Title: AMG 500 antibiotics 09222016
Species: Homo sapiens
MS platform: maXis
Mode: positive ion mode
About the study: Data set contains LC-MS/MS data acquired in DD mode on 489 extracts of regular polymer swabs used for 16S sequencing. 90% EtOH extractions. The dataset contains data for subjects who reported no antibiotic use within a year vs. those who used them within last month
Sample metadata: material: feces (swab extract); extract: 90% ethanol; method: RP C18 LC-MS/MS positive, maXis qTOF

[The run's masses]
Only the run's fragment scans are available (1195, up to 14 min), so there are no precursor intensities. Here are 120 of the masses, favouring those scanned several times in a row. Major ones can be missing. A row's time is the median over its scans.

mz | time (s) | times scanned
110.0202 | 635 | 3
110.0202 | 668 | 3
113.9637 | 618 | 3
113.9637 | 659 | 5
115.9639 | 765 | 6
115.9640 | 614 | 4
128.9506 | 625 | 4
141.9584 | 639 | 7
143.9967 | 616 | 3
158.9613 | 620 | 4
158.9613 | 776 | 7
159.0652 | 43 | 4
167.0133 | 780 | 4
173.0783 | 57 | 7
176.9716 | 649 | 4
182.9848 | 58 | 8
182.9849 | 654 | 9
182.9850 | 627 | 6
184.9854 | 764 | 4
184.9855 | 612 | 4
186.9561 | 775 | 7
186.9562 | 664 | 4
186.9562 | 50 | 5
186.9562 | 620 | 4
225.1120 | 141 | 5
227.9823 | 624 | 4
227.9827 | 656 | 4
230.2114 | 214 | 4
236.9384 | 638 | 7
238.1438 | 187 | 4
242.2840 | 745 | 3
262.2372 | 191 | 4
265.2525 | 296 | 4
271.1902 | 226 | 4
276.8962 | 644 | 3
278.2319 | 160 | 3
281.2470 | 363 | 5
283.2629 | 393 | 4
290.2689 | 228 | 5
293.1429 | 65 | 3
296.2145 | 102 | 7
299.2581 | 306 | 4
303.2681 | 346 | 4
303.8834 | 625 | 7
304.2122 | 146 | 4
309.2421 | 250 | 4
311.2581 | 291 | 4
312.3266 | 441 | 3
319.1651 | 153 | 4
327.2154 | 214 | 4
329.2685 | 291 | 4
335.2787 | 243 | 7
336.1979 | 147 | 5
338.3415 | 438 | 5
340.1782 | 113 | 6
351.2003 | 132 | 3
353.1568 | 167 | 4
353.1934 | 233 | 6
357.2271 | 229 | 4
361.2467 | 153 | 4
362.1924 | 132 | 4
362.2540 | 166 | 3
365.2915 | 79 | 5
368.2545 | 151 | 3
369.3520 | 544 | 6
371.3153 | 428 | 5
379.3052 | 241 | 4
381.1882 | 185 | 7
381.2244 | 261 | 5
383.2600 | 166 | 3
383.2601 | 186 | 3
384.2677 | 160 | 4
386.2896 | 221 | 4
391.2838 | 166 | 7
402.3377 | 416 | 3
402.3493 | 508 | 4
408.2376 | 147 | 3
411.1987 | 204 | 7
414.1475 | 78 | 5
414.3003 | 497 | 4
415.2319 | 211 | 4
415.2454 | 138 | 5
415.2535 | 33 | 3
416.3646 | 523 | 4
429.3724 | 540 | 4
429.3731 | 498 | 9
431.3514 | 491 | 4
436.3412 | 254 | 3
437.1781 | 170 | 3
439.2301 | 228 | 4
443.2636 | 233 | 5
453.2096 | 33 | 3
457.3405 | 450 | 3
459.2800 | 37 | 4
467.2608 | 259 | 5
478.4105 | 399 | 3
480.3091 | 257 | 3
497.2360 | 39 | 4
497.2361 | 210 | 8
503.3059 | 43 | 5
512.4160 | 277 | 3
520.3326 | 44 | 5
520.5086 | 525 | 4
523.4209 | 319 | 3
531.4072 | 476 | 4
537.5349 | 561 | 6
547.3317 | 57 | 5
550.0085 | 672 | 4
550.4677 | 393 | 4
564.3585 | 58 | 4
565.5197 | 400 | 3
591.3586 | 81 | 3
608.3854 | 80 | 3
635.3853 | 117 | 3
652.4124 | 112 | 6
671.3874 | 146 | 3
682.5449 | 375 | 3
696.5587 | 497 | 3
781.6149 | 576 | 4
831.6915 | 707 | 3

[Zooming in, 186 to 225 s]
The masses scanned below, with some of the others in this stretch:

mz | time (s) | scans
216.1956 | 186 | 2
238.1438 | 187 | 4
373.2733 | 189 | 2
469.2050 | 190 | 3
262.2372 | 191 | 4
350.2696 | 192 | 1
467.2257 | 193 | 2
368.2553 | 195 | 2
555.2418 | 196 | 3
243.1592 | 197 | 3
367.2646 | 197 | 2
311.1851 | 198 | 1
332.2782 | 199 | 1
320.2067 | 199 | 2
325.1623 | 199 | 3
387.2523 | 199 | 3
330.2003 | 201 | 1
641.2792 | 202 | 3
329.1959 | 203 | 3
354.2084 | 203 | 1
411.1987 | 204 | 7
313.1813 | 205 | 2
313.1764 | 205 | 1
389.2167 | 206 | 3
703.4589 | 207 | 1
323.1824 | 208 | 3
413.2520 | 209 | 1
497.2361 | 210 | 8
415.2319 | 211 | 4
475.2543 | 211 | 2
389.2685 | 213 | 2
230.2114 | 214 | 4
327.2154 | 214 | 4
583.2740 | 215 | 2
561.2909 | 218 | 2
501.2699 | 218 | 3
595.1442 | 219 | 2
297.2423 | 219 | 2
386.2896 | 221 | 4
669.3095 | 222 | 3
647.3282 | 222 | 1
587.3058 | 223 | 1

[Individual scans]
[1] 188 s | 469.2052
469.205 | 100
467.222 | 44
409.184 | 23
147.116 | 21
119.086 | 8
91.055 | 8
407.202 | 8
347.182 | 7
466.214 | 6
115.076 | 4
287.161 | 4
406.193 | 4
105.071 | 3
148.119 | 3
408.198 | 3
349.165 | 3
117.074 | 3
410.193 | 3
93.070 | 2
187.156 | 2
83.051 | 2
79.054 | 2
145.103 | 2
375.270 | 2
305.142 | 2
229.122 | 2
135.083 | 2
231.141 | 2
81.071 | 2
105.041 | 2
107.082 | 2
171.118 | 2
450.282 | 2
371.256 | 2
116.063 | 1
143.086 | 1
Tentative composition C21H34NaO10+. Another ion of the same compound would help confirm this.
Annotated peaks: 79.054 = C6H7+; 91.055 = C7H7+; 93.070 = C7H9+; 105.071 = C8H9+; 115.076 = C6H11O2+; 119.086 = C9H11+; 147.116 = C11H15+; 287.161 = C16H24NaO3+ (loss of C5H10O7); 347.182 = C18H28NaO5+ (loss of C3H6O5); 349.165 = C19H25O6+; 409.184 = C19H30NaO8+ (loss of C2H4O2); 469.205 = C21H34NaO10+ precursor

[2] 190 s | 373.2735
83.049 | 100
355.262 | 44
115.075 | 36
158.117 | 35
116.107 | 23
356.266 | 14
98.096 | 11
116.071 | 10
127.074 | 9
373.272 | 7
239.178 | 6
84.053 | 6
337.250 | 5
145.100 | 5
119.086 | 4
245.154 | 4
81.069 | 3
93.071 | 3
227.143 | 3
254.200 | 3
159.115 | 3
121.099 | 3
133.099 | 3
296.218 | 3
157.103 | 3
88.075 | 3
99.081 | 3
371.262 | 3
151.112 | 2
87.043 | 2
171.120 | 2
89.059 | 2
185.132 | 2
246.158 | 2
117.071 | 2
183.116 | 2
Tentative composition C24H37O3+.
Annotated peaks: 83.049 = C5H7O+; 115.075 = C6H11O2+; 355.262 = C24H35O2+ (loss of H2O); 373.272 = C24H37O3+ precursor

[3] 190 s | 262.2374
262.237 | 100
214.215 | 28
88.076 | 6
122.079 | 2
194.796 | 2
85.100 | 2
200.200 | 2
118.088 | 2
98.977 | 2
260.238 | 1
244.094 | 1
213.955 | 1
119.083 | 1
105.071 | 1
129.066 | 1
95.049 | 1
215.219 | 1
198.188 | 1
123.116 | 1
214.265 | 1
Tentative composition C14H32NO3+. This scan alone may not settle the call.

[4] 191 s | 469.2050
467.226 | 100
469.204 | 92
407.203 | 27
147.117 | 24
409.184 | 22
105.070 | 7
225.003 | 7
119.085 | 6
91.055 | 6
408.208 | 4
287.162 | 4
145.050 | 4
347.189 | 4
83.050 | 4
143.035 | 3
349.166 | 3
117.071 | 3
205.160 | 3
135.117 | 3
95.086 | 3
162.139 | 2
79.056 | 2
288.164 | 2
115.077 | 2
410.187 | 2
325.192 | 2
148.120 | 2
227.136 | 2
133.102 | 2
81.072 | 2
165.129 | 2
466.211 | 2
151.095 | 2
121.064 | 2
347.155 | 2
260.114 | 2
Tentative composition C21H34NaO10+. This scan alone may not settle the call.

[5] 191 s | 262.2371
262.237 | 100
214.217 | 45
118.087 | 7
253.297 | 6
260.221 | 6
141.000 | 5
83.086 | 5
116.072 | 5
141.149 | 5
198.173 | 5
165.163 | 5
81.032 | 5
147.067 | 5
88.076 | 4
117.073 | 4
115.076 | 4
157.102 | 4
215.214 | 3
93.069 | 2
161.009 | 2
Tentative composition C14H32NO3+. This scan alone may not settle the call.
Annotated peaks: 83.086 = C6H11+; 88.076 = C4H10NO+ (loss of C10H22O2); 93.069 = C7H9+; 115.076 = C6H11O2+; 165.163 = C12H21+; 214.217 = C13H28NO+ (loss of CH4O2); 262.237 = C14H32NO3+ precursor

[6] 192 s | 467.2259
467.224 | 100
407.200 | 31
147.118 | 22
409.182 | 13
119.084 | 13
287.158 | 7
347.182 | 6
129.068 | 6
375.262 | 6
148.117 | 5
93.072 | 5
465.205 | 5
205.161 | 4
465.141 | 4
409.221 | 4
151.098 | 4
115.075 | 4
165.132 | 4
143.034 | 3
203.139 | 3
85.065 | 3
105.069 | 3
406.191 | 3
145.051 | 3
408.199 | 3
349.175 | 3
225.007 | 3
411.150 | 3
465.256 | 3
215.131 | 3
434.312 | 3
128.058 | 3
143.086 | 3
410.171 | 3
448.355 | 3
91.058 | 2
Tentative composition C22H36NaO9+. This scan alone may not settle the call.

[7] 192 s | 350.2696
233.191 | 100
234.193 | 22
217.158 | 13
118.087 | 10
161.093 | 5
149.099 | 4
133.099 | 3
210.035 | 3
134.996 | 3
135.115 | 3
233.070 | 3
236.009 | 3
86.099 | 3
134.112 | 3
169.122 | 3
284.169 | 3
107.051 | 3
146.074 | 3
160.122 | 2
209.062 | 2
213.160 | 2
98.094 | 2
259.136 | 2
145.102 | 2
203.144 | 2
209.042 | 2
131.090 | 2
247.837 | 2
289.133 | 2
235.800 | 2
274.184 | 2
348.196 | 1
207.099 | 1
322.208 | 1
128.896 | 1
Tentative composition C21H36NO3+.
Annotated peaks: 217.158 = C15H21O+ (loss of C6H15NO2); 233.191 = C16H25O+ (loss of C5H11NO2)

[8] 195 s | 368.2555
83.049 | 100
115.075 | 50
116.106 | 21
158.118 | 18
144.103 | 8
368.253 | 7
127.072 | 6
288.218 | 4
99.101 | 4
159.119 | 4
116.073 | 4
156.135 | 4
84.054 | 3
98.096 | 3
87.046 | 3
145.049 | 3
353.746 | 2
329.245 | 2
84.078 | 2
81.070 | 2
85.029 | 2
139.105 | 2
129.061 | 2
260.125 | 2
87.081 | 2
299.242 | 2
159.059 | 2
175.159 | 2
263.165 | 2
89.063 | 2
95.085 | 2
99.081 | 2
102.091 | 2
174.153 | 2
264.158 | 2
Tentative composition C19H34N3O4+. This scan alone may not settle the call.
Annotated peaks: 83.049 = C5H7O+; 115.075 = C6H11O2+; 116.106 = C6H14NO+; 144.103 = C7H14NO2+; 158.118 = C8H16NO2+; 368.253 = C19H34N3O4+ precursor

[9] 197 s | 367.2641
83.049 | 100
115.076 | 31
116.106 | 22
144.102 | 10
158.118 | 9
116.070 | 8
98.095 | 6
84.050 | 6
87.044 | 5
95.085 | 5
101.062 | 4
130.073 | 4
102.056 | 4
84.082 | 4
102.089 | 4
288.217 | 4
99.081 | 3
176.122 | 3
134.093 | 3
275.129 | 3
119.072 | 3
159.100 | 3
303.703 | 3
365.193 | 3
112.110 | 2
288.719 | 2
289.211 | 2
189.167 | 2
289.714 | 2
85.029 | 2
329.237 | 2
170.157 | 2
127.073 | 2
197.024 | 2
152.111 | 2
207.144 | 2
By mass alone: 116.070 C5H10NO2+, 115.076 C6H11O2+, 83.049 C5H7O+. No confident formula. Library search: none.

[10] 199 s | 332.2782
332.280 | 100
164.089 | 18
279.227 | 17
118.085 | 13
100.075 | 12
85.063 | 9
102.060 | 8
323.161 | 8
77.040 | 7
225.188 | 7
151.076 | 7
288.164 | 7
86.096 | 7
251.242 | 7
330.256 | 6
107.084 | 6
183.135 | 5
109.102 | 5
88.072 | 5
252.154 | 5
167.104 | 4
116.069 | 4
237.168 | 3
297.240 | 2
Neutral losses: H2O + NH3 to 297.240. No confident formula. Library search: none.

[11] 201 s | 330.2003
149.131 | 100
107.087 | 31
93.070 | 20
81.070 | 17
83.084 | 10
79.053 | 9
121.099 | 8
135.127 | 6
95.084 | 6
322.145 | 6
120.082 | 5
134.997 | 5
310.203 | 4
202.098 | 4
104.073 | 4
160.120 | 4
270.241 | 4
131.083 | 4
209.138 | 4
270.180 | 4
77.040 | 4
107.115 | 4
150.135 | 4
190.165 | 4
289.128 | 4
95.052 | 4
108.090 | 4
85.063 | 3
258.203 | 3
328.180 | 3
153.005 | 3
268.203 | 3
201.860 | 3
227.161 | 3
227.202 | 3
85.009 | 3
By mass alone: 93.070 C7H9+, 81.070 C6H9+. No confident formula. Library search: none.

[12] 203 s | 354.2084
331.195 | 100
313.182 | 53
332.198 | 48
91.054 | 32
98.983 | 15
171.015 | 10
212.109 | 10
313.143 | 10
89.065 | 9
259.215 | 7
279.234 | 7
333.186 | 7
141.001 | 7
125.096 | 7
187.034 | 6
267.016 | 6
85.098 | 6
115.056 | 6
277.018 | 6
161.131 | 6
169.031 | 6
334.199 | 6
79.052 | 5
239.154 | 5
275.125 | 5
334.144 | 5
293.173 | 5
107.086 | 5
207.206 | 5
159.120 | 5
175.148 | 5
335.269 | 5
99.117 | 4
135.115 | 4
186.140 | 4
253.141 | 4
By mass alone: 125.096 C8H13O+, 91.054 C7H7+. No confident formula. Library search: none.

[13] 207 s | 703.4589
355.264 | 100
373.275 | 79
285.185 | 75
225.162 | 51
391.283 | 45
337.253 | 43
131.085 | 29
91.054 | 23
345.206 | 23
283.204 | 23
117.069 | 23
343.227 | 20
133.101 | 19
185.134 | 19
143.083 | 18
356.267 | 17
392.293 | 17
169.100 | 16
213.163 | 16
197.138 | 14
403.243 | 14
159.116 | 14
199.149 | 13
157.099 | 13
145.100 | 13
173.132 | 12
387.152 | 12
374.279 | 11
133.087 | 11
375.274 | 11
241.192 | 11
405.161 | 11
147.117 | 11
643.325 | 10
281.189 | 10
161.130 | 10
By mass alone: 147.117 C11H15+, 133.101 C10H13+, 131.085 C10H11+, 117.069 C9H9+, 91.054 C7H7+. No confident formula. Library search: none.

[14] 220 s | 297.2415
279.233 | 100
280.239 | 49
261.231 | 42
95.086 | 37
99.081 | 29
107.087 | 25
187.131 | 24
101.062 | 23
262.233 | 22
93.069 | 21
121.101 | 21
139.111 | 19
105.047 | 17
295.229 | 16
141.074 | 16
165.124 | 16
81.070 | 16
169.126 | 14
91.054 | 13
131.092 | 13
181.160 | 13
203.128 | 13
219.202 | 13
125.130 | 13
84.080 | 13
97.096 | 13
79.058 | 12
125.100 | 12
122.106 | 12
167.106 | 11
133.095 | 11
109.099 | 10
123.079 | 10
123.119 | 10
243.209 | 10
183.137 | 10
Neutral losses: 3 H2O to 243.209. By mass alone: 121.101 C9H13+, 99.081 C6H11O+, 95.086 C7H11+, 93.069 C7H9+, 91.054 C7H7+, 81.070 C6H9+. No confident formula. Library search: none.

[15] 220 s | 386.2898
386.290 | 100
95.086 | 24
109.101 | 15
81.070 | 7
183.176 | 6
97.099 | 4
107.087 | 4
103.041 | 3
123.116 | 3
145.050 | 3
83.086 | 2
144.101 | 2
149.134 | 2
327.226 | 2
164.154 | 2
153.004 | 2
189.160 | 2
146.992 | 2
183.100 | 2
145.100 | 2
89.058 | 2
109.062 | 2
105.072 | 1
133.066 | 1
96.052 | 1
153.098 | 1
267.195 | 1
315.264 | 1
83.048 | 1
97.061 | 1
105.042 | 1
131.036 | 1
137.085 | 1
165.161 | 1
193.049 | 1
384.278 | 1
Composition C21H40NO5+; not identified further.
Ranked candidates for C21H36O5 [M+NH4]+: Carboprost, CCCCCC(C)(O)C=CC1C(O)CC(O)C1CC=CCCCC(=O)O, p=0.10; CC(C)=CCC(C)(O)C(C)CCCC1(C)OCC2(CC(=O)O)CCC1O2, p=0.04; other, p=0.86
Annotated peaks: 81.070 = C6H9+; 83.086 = C6H11+; 95.086 = C7H11+; 109.101 = C8H13+; 123.116 = C9H15+; 133.066 = C9H9O+; 144.101 = C7H14NO2+; 145.050 = C6H9O4+; 267.195 = C16H27O3+ (loss of C5H13NO2); 386.290 = C21H40NO5+ precursor

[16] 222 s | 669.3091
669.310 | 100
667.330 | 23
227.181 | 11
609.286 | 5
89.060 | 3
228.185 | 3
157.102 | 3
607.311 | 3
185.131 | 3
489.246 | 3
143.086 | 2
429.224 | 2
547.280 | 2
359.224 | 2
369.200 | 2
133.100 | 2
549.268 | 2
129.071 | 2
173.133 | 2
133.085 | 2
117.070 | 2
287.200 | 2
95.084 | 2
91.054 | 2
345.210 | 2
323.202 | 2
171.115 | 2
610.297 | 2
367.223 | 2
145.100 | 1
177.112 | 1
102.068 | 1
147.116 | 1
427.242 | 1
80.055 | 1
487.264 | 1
Tentative composition C31H50NaO14+.

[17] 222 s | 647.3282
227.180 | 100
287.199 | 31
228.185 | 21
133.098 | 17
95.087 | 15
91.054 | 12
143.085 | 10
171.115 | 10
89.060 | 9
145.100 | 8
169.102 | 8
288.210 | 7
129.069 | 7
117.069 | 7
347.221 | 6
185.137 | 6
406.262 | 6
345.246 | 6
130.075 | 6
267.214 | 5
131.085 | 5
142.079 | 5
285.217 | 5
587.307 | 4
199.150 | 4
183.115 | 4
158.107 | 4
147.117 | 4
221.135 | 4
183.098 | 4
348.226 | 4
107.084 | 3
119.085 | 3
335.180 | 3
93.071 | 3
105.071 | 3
Tentative composition C31H51O14+. Another ion of the same compound would help confirm this.
Annotated peaks: 89.060 = C4H9O2+; 91.054 = C7H7+; 117.069 = C9H9+; 131.085 = C10H11+; 143.085 = C11H11+; 169.102 = C13H13+; 227.180 = C17H23+; 347.221 = C21H31O4+; 587.307 = C29H47O12+ (loss of C2H4O2)

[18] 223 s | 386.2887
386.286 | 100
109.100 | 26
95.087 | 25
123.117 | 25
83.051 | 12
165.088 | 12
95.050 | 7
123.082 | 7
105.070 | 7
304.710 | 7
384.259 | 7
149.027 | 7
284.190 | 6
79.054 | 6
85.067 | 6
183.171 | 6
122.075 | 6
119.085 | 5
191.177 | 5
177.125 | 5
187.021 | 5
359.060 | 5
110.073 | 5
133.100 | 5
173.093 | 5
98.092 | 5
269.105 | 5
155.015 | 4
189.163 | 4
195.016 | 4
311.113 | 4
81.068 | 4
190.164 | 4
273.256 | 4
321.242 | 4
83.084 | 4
By mass alone: 119.085 C9H11+, 105.070 C8H9+, 79.054 C6H7+. No confident formula. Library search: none.

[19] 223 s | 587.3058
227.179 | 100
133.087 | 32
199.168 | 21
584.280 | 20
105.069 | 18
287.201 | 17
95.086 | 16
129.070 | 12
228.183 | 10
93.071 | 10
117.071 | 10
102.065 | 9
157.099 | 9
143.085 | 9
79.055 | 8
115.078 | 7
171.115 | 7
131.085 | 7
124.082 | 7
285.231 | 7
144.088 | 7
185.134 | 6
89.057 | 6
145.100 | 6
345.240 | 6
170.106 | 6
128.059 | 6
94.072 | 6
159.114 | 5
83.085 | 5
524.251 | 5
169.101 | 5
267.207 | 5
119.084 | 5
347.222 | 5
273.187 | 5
Tentative composition C29H47O12+.
Annotated peaks: 79.055 = C6H7+; 83.085 = C6H11+; 93.071 = C7H9+; 95.086 = C7H11+; 105.069 = C8H9+; 129.070 = C10H9+; 131.085 = C10H11+; 133.087 = C6H13O3+; 143.085 = C11H11+; 169.101 = C13H13+; 227.179 = C17H23+; 287.201 = C19H27O2+; 347.222 = C21H31O4+

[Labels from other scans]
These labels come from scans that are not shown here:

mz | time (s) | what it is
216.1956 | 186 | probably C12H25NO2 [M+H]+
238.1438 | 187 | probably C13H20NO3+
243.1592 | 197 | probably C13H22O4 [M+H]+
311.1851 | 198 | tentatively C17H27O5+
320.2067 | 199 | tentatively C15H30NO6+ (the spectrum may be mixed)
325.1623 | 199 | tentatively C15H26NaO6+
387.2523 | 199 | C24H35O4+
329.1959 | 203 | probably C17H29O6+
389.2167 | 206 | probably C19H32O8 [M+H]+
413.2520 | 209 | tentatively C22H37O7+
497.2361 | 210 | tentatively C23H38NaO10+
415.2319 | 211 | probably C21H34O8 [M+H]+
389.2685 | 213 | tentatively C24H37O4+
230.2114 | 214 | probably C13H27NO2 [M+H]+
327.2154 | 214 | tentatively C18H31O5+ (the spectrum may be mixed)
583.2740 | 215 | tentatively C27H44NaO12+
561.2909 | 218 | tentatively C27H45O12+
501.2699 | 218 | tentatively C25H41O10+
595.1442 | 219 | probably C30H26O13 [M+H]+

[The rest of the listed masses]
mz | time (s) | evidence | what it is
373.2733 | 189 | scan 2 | tentatively C24H37O3+
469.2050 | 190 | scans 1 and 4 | tentatively C21H34NaO10+
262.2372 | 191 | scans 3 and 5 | tentatively C14H32NO3+
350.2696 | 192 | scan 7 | tentatively C21H36NO3+
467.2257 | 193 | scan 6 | tentatively C22H36NaO9+
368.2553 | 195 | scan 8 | tentatively C19H34N3O4+
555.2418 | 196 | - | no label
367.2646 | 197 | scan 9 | no label
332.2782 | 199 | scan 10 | no label
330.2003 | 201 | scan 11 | no label
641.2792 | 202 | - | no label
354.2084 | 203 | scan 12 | no label
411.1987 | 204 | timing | probably [M+Na]+ of the molecule that gives 389.2167 (C19H32O8)
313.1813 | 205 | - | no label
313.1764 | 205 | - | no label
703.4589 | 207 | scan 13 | no label
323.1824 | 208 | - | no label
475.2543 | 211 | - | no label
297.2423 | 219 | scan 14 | no label
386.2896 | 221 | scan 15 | C21H40NO5+
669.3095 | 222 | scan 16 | tentatively C31H50NaO14+
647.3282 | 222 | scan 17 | tentatively C31H51O14+
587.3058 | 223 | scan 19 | tentatively C29H47O12+

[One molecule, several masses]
- At 206 s, 2 masses probably come from one molecule, C19H32O8: 389.2167 [M+H]+ and 411.1987 [M+Na]+.